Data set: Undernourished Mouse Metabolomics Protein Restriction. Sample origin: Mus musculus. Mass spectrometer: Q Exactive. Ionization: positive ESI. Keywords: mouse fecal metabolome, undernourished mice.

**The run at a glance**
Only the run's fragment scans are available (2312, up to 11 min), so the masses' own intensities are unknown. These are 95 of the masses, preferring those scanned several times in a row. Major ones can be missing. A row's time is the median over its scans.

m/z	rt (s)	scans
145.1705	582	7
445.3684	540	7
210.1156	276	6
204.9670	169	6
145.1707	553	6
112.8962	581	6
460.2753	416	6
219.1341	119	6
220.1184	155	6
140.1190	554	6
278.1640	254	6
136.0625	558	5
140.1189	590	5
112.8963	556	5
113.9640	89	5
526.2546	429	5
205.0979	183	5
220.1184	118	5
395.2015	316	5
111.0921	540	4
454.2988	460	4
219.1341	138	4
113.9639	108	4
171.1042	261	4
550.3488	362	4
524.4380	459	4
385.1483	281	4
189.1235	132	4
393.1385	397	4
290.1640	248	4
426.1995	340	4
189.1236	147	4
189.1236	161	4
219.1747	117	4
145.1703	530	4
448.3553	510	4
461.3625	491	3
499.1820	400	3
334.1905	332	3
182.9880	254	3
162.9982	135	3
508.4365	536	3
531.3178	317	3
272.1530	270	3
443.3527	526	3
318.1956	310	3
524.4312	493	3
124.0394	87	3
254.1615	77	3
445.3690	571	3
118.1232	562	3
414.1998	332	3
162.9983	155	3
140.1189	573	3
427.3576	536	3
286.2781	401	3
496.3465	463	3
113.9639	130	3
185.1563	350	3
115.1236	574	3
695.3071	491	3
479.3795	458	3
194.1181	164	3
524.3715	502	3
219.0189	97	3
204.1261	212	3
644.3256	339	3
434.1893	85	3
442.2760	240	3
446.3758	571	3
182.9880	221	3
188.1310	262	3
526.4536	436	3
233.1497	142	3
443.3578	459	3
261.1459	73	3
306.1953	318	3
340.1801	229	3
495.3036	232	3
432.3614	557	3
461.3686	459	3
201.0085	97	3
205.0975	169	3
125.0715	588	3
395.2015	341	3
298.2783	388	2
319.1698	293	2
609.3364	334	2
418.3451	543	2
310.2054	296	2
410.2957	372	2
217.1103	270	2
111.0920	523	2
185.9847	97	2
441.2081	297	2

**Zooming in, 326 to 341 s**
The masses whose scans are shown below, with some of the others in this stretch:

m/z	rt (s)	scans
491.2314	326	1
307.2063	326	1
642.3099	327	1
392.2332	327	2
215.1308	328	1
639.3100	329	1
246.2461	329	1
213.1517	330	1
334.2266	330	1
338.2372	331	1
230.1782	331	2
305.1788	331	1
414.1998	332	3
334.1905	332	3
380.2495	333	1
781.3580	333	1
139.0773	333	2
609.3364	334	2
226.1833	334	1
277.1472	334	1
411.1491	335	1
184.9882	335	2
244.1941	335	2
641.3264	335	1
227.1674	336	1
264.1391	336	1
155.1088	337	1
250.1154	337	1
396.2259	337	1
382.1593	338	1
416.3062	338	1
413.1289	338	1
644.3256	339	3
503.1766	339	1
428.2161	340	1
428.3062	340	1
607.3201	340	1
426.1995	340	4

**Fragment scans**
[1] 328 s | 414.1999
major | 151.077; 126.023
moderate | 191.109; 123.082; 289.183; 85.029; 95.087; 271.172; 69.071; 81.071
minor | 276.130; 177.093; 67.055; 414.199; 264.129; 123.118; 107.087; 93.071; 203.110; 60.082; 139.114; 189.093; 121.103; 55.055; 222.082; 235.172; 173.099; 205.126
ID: Ion formula probably C20H32NO6S+. A better scan would help confirm this.
Structure candidates for C20H31NO6S [M+H]+, most likely first: Cc1c(O)cc2c(c1C)OC(C)(CCCC(C)C(=O)NCCS(=O)(=O)O)CC2 (in silico): 0.14; none of these: 0.86
Peak assignments: 414.199 C20H32NO6S+ (precursor); 276.130 C12H22NO4S+; 126.023 C2H8NO3S+; 123.082 C8H11O+; 95.087 C7H11+; 85.029 C4H5O2+; 81.071 C6H9+; 69.071 C5H9+; 67.055 C5H7+

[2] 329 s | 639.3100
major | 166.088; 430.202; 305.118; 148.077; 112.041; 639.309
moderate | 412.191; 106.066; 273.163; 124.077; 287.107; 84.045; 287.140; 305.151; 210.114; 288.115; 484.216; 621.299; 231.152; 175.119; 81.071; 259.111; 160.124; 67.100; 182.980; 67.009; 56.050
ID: Fragments with one fitting formula: 112.041 C5H6NO2+, 84.045 C4H6NO+, 81.071 C6H9+, 56.050 C3H6N+. Commonly read as 84.045 (glutamate or glutamine fragment), though other structures fit. Formula candidates: C38H43N2O7+ 0.16. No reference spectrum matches.

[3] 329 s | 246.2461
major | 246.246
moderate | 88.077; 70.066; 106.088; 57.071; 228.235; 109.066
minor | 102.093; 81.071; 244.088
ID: Ion formula probably C14H32NO2+. A better scan would help confirm this.
Peak assignments: 246.246 C14H32NO2+ (precursor); 228.235 C14H30NO+; 81.071 C6H9+; 57.071 C4H9+

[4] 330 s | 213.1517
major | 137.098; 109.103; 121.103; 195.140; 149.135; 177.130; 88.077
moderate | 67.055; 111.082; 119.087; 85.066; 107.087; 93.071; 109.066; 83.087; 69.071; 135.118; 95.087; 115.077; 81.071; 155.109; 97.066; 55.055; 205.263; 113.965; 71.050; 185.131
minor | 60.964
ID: Likely formula C12H20O3 ([M+H]+, ion C12H21O3+). A better scan would help confirm this.
Peak assignments: 195.140 C12H19O2+; 149.135 C11H17+; 137.098 C9H13O+; 135.118 C10H15+; 121.103 C9H13+; 119.087 C9H11+; 115.077 C6H11O2+; 111.082 C7H11O+; 109.103 C8H13+; 109.066 C7H9O+; 107.087 C8H11+; 97.066 C6H9O+; 95.087 C7H11+; 93.071 C7H9+; 85.066 C5H9O+; 83.087 C6H11+; 81.071 C6H9+; 71.050 C4H7O+; 69.071 C5H9+; 67.055 C5H7+; 55.055 C4H7+

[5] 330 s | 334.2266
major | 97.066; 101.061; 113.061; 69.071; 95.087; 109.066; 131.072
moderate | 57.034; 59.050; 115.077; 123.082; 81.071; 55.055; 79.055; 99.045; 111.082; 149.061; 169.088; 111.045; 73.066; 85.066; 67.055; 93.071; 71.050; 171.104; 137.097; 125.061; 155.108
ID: Likely formula C16H28O6 ([M+NH4]+, ion C16H32NO6+).
Peak assignments: 155.108 C9H15O2+; 149.061 C9H9O2+; 137.097 C9H13O+; 131.072 C6H11O3+; 125.061 C7H9O2+; 123.082 C8H11O+; 115.077 C6H11O2+; 113.061 C6H9O2+; 111.082 C7H11O+; 111.045 C6H7O2+; 109.066 C7H9O+; 101.061 C5H9O2+; 99.045 C5H7O2+; 97.066 C6H9O+; 95.087 C7H11+; 93.071 C7H9+; 85.066 C5H9O+; 81.071 C6H9+; 79.055 C6H7+; 73.066 C4H9O+; 71.050 C4H7O+; 69.071 C5H9+; 67.055 C5H7+; 59.050 C3H7O+; 57.034 C3H5O+; 55.055 C4H7+

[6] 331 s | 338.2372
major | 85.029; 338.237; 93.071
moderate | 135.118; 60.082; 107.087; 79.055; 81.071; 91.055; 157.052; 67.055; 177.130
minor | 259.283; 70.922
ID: Tentatively the lipid CAR 12:3 (C19H31NO4, [M+H]+). A better scan would help confirm this.
Peak assignments: 338.237 C19H32NO4+ (precursor); 135.118 C10H15+; 107.087 C8H11+; 93.071 C7H9+; 91.055 C7H7+; 85.029 C4H5O2+; 81.071 C6H9+; 79.055 C6H7+; 67.055 C5H7+; 60.082 C3H10N+

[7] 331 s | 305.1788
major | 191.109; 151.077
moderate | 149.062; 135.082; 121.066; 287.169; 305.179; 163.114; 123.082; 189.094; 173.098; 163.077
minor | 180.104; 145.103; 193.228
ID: Ion formula probably C18H25O4+.
Peak assignments: 191.109 C12H15O2+; 173.098 C12H13O+; 163.114 C11H15O+; 163.077 C10H11O2+; 151.077 C9H11O2+; 135.082 C9H11O+; 123.082 C8H11O+; 121.066 C8H9O+

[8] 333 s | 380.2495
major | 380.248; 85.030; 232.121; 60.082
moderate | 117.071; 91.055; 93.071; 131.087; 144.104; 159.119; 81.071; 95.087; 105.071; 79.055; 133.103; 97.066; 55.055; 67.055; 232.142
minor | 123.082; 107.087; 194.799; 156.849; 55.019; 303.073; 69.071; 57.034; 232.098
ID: Likely formula C21H33NO5 ([M+H]+, ion C21H34NO5+). Likely class: Fatty Acyls.
Peak assignments: 380.248 C21H34NO5+ (precursor); 232.121 C10H18NO5+; 144.104 C7H14NO2+; 133.103 C10H13+; 131.087 C10H11+; 117.071 C9H9+; 105.071 C8H9+; 97.066 C6H9O+; 95.087 C7H11+; 93.071 C7H9+; 91.055 C7H7+; 85.030 C4H5O2+; 81.071 C6H9+; 79.055 C6H7+; 67.055 C5H7+; 60.082 C3H10N+; 55.055 C4H7+

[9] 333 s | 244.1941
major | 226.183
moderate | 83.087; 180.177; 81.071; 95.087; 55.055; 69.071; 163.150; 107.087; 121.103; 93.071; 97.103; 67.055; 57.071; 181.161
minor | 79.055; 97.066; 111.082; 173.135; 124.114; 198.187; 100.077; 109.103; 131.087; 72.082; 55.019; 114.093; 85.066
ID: Ion formula probably C13H26NO3+. Another ion of the same compound would help confirm this.
Peak assignments: 226.183 C13H24NO2+; 121.103 C9H13+; 111.082 C7H11O+; 107.087 C8H11+; 97.103 C7H13+; 97.066 C6H9O+; 95.087 C7H11+; 93.071 C7H9+; 83.087 C6H11+; 81.071 C6H9+; 79.055 C6H7+; 69.071 C5H9+; 67.055 C5H7+; 57.071 C4H9+; 55.055 C4H7+

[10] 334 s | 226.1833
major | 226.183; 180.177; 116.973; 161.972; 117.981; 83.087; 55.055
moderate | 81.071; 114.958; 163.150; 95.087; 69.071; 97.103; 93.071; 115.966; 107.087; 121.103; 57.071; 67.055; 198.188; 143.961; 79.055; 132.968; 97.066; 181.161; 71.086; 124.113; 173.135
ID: Ion formula probably C13H24NO2+.
Structure candidates for C13H25NO3 [M+H-H2O]+, most likely first: 13-amino-13-oxotridecanoic acid, NC(=O)CCCCCCCCCCCC(=O)O (in silico): 0.11; none of these: 0.89
Peak assignments: 226.183 C13H24NO2+ (precursor); 198.188 C12H24NO+; 181.161 C12H21O+; 180.177 C12H22N+; 173.135 C13H17+; 124.113 C8H14N+; 121.103 C9H13+; 107.087 C8H11+; 97.103 C7H13+; 97.066 C6H9O+; 95.087 C7H11+; 93.071 C7H9+; 83.087 C6H11+; 81.071 C6H9+; 79.055 C6H7+; 71.086 C5H11+; 69.071 C5H9+; 67.055 C5H7+; 57.071 C4H9+; 55.055 C4H7+

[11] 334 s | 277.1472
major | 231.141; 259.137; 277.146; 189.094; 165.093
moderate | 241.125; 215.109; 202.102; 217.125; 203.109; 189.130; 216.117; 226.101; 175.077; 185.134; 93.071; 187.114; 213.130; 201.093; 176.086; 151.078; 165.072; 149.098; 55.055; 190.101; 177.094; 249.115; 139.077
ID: Ion formula probably C16H21O4+. A better scan would help confirm this.
Structure candidates, most likely first: CC1=C(C)C(=O)C(CCC2(C)CCC(=O)O2)=C(C)C1=O as [M+H]+: 0.08; CC(=CCC1=C(C)C(=O)C(C)=C(C)C1=O)CCC(=O)O as [M+H]+: 0.05; Tocopheronic acid, CC1=C(C)C(=O)C(CCC(C)(O)CCC(=O)O)=C(C)C1=O as [M+H-H2O]+: 0.05; none of these: 0.82
Peak assignments: 277.146 C16H21O4+ (precursor); 249.115 C14H17O4+; 231.141 C15H19O2+; 217.125 C14H17O2+; 215.109 C14H15O2+; 213.130 C15H17O+; 203.109 C13H15O2+; 201.093 C13H13O2+; 187.114 C13H15O+; 185.134 C14H17+; 175.077 C11H11O2+; 165.072 C13H9+; 139.077 C8H11O2+; 93.071 C7H9+; 55.055 C4H7+

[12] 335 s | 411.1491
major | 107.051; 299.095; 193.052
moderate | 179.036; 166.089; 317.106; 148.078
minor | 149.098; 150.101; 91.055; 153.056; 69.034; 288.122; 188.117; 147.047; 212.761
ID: Formula candidates: C21H23N4O3S+ 0.23. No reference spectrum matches.

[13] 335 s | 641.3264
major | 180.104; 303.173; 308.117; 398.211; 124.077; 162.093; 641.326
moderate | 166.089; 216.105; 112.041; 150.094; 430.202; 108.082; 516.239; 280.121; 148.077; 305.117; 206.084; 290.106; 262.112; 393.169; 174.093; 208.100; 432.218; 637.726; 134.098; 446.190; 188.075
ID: Fragments with one fitting formula: 112.041 C5H6NO2+, 108.082 C7H10N+. No formula scored well. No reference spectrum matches.

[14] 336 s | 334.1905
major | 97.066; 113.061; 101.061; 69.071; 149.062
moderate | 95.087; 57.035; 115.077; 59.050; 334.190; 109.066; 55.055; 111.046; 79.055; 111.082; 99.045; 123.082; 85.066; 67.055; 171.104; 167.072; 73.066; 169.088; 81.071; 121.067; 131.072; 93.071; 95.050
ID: Fragments with one fitting formula: 123.082 C8H11O+, 115.077 C6H11O2+, 95.087 C7H11+, 93.071 C7H9+, 81.071 C6H9+, 79.055 C6H7+, 69.071 C5H9+, 67.055 C5H7+, 59.050 C3H7O+, 57.035 C3H5O+, 55.055 C4H7+. Formula candidates: C15H28NO7+ 0.19. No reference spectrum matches.

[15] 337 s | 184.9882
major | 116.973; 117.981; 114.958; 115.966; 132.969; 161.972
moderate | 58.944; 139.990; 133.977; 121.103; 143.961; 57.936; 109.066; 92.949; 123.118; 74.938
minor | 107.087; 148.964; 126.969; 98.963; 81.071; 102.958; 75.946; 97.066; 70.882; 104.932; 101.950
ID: Likely inorganic or metal-containing ion.

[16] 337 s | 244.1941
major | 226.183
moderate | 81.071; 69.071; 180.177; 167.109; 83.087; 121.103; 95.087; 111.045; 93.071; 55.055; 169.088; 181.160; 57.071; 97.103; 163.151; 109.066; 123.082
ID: Likely formula C13H25NO3 ([M+H]+, ion C13H26NO3+).
Structure candidates for C13H25NO3 [M+H]+, most likely first: 13-amino-13-oxotridecanoic acid, NC(=O)CCCCCCCCCCCC(=O)O (in silico): 0.21; none of these: 0.79
Peak assignments: 226.183 C13H24NO2+; 181.160 C12H21O+; 180.177 C12H22N+; 167.109 C10H15O2+; 123.082 C8H11O+; 121.103 C9H13+; 111.045 C6H7O2+; 109.066 C7H9O+; 97.103 C7H13+; 95.087 C7H11+; 93.071 C7H9+; 83.087 C6H11+; 81.071 C6H9+; 69.071 C5H9+; 57.071 C4H9+; 55.055 C4H7+

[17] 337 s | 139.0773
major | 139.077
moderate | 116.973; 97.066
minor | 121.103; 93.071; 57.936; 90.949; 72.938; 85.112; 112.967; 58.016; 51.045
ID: Ion formula C8H11O2+; adduct and structure open. A better scan would help confirm this.

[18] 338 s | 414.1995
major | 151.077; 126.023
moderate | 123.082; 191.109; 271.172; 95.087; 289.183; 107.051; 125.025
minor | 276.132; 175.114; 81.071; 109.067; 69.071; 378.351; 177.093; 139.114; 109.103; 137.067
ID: Likely formula C20H31NO6S ([M+H]+, ion C20H32NO6S+). A better scan would help confirm this.
Structure candidates for C20H31NO6S [M+H]+, most likely first: Cc1c(O)cc2c(c1C)OC(C)(CCCC(C)C(=O)NCCS(=O)(=O)O)CC2 (in silico): 0.15; none of these: 0.85
Peak assignments: 191.109 C9H19O2S+; 126.023 C2H8NO3S+; 125.025 C6H5O3+; 123.082 C8H11O+; 107.051 C7H7O+; 95.087 C7H11+

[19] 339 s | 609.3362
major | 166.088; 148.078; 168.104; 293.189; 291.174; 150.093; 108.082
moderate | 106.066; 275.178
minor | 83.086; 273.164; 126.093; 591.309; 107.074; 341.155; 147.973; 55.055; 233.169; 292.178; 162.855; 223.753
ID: Likely formula C33H44N4O7 ([M+H]+, ion C33H45N4O7+). A better scan would help confirm this.
Peak assignments: 273.164 C21H21+; 168.104 C9H14NO2+; 166.088 C9H12NO2+; 150.093 C9H12NO+; 148.078 C9H10NO+; 126.093 C7H12NO+; 108.082 C7H10N+; 106.066 C7H8N+; 83.086 C6H11+

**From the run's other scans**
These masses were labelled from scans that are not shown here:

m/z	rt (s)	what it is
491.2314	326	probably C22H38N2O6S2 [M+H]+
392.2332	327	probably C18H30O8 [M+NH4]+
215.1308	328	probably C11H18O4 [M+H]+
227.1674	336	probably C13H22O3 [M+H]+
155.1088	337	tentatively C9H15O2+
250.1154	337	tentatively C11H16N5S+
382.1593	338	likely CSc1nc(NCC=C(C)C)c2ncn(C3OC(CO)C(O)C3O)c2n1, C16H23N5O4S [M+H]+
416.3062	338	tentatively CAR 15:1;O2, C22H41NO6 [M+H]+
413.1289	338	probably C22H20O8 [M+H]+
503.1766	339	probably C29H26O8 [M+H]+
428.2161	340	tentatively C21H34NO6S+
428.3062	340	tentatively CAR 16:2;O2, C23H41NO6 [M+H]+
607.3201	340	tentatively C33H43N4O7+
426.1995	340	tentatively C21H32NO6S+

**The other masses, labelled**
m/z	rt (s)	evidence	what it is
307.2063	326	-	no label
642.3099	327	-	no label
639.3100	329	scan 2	no label
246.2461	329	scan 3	tentatively C14H32NO2+
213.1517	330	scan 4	probably C12H20O3 [M+H]+
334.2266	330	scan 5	probably C16H28O6 [M+NH4]+
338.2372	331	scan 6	tentatively CAR 12:3, C19H31NO4 [M+H]+
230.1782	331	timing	probably [M+NH4]+ of the molecule that gives 213.1517 (C12H20O3)
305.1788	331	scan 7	tentatively C18H25O4+
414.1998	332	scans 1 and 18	probably C20H31NO6S [M+H]+
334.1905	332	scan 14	no label
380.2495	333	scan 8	probably C21H33NO5 [M+H]+
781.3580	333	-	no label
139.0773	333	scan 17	probably C8H11O2+
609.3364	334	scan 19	probably C33H44N4O7 [M+H]+
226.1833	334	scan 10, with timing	probably [M+H-H2O]+ of the molecule that gives 244.1941 (C13H25NO3)
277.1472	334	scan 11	tentatively C16H21O4+
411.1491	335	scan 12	no label
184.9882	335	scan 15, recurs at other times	probably an inorganic or metal-containing ion (perhaps background, or a peak's tail)
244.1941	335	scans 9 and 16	probably C13H25NO3 [M+H]+
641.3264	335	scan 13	no label
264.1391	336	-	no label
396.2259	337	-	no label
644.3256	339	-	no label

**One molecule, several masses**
- At 330 s, 2 masses probably come from one molecule, C12H20O3: 213.1517 [M+H]+ and 230.1782 [M+NH4]+.
- At 335 s, 2 masses probably come from one molecule, C13H25NO3: 244.1941 [M+H]+ and 226.1833 [M+H-H2O]+.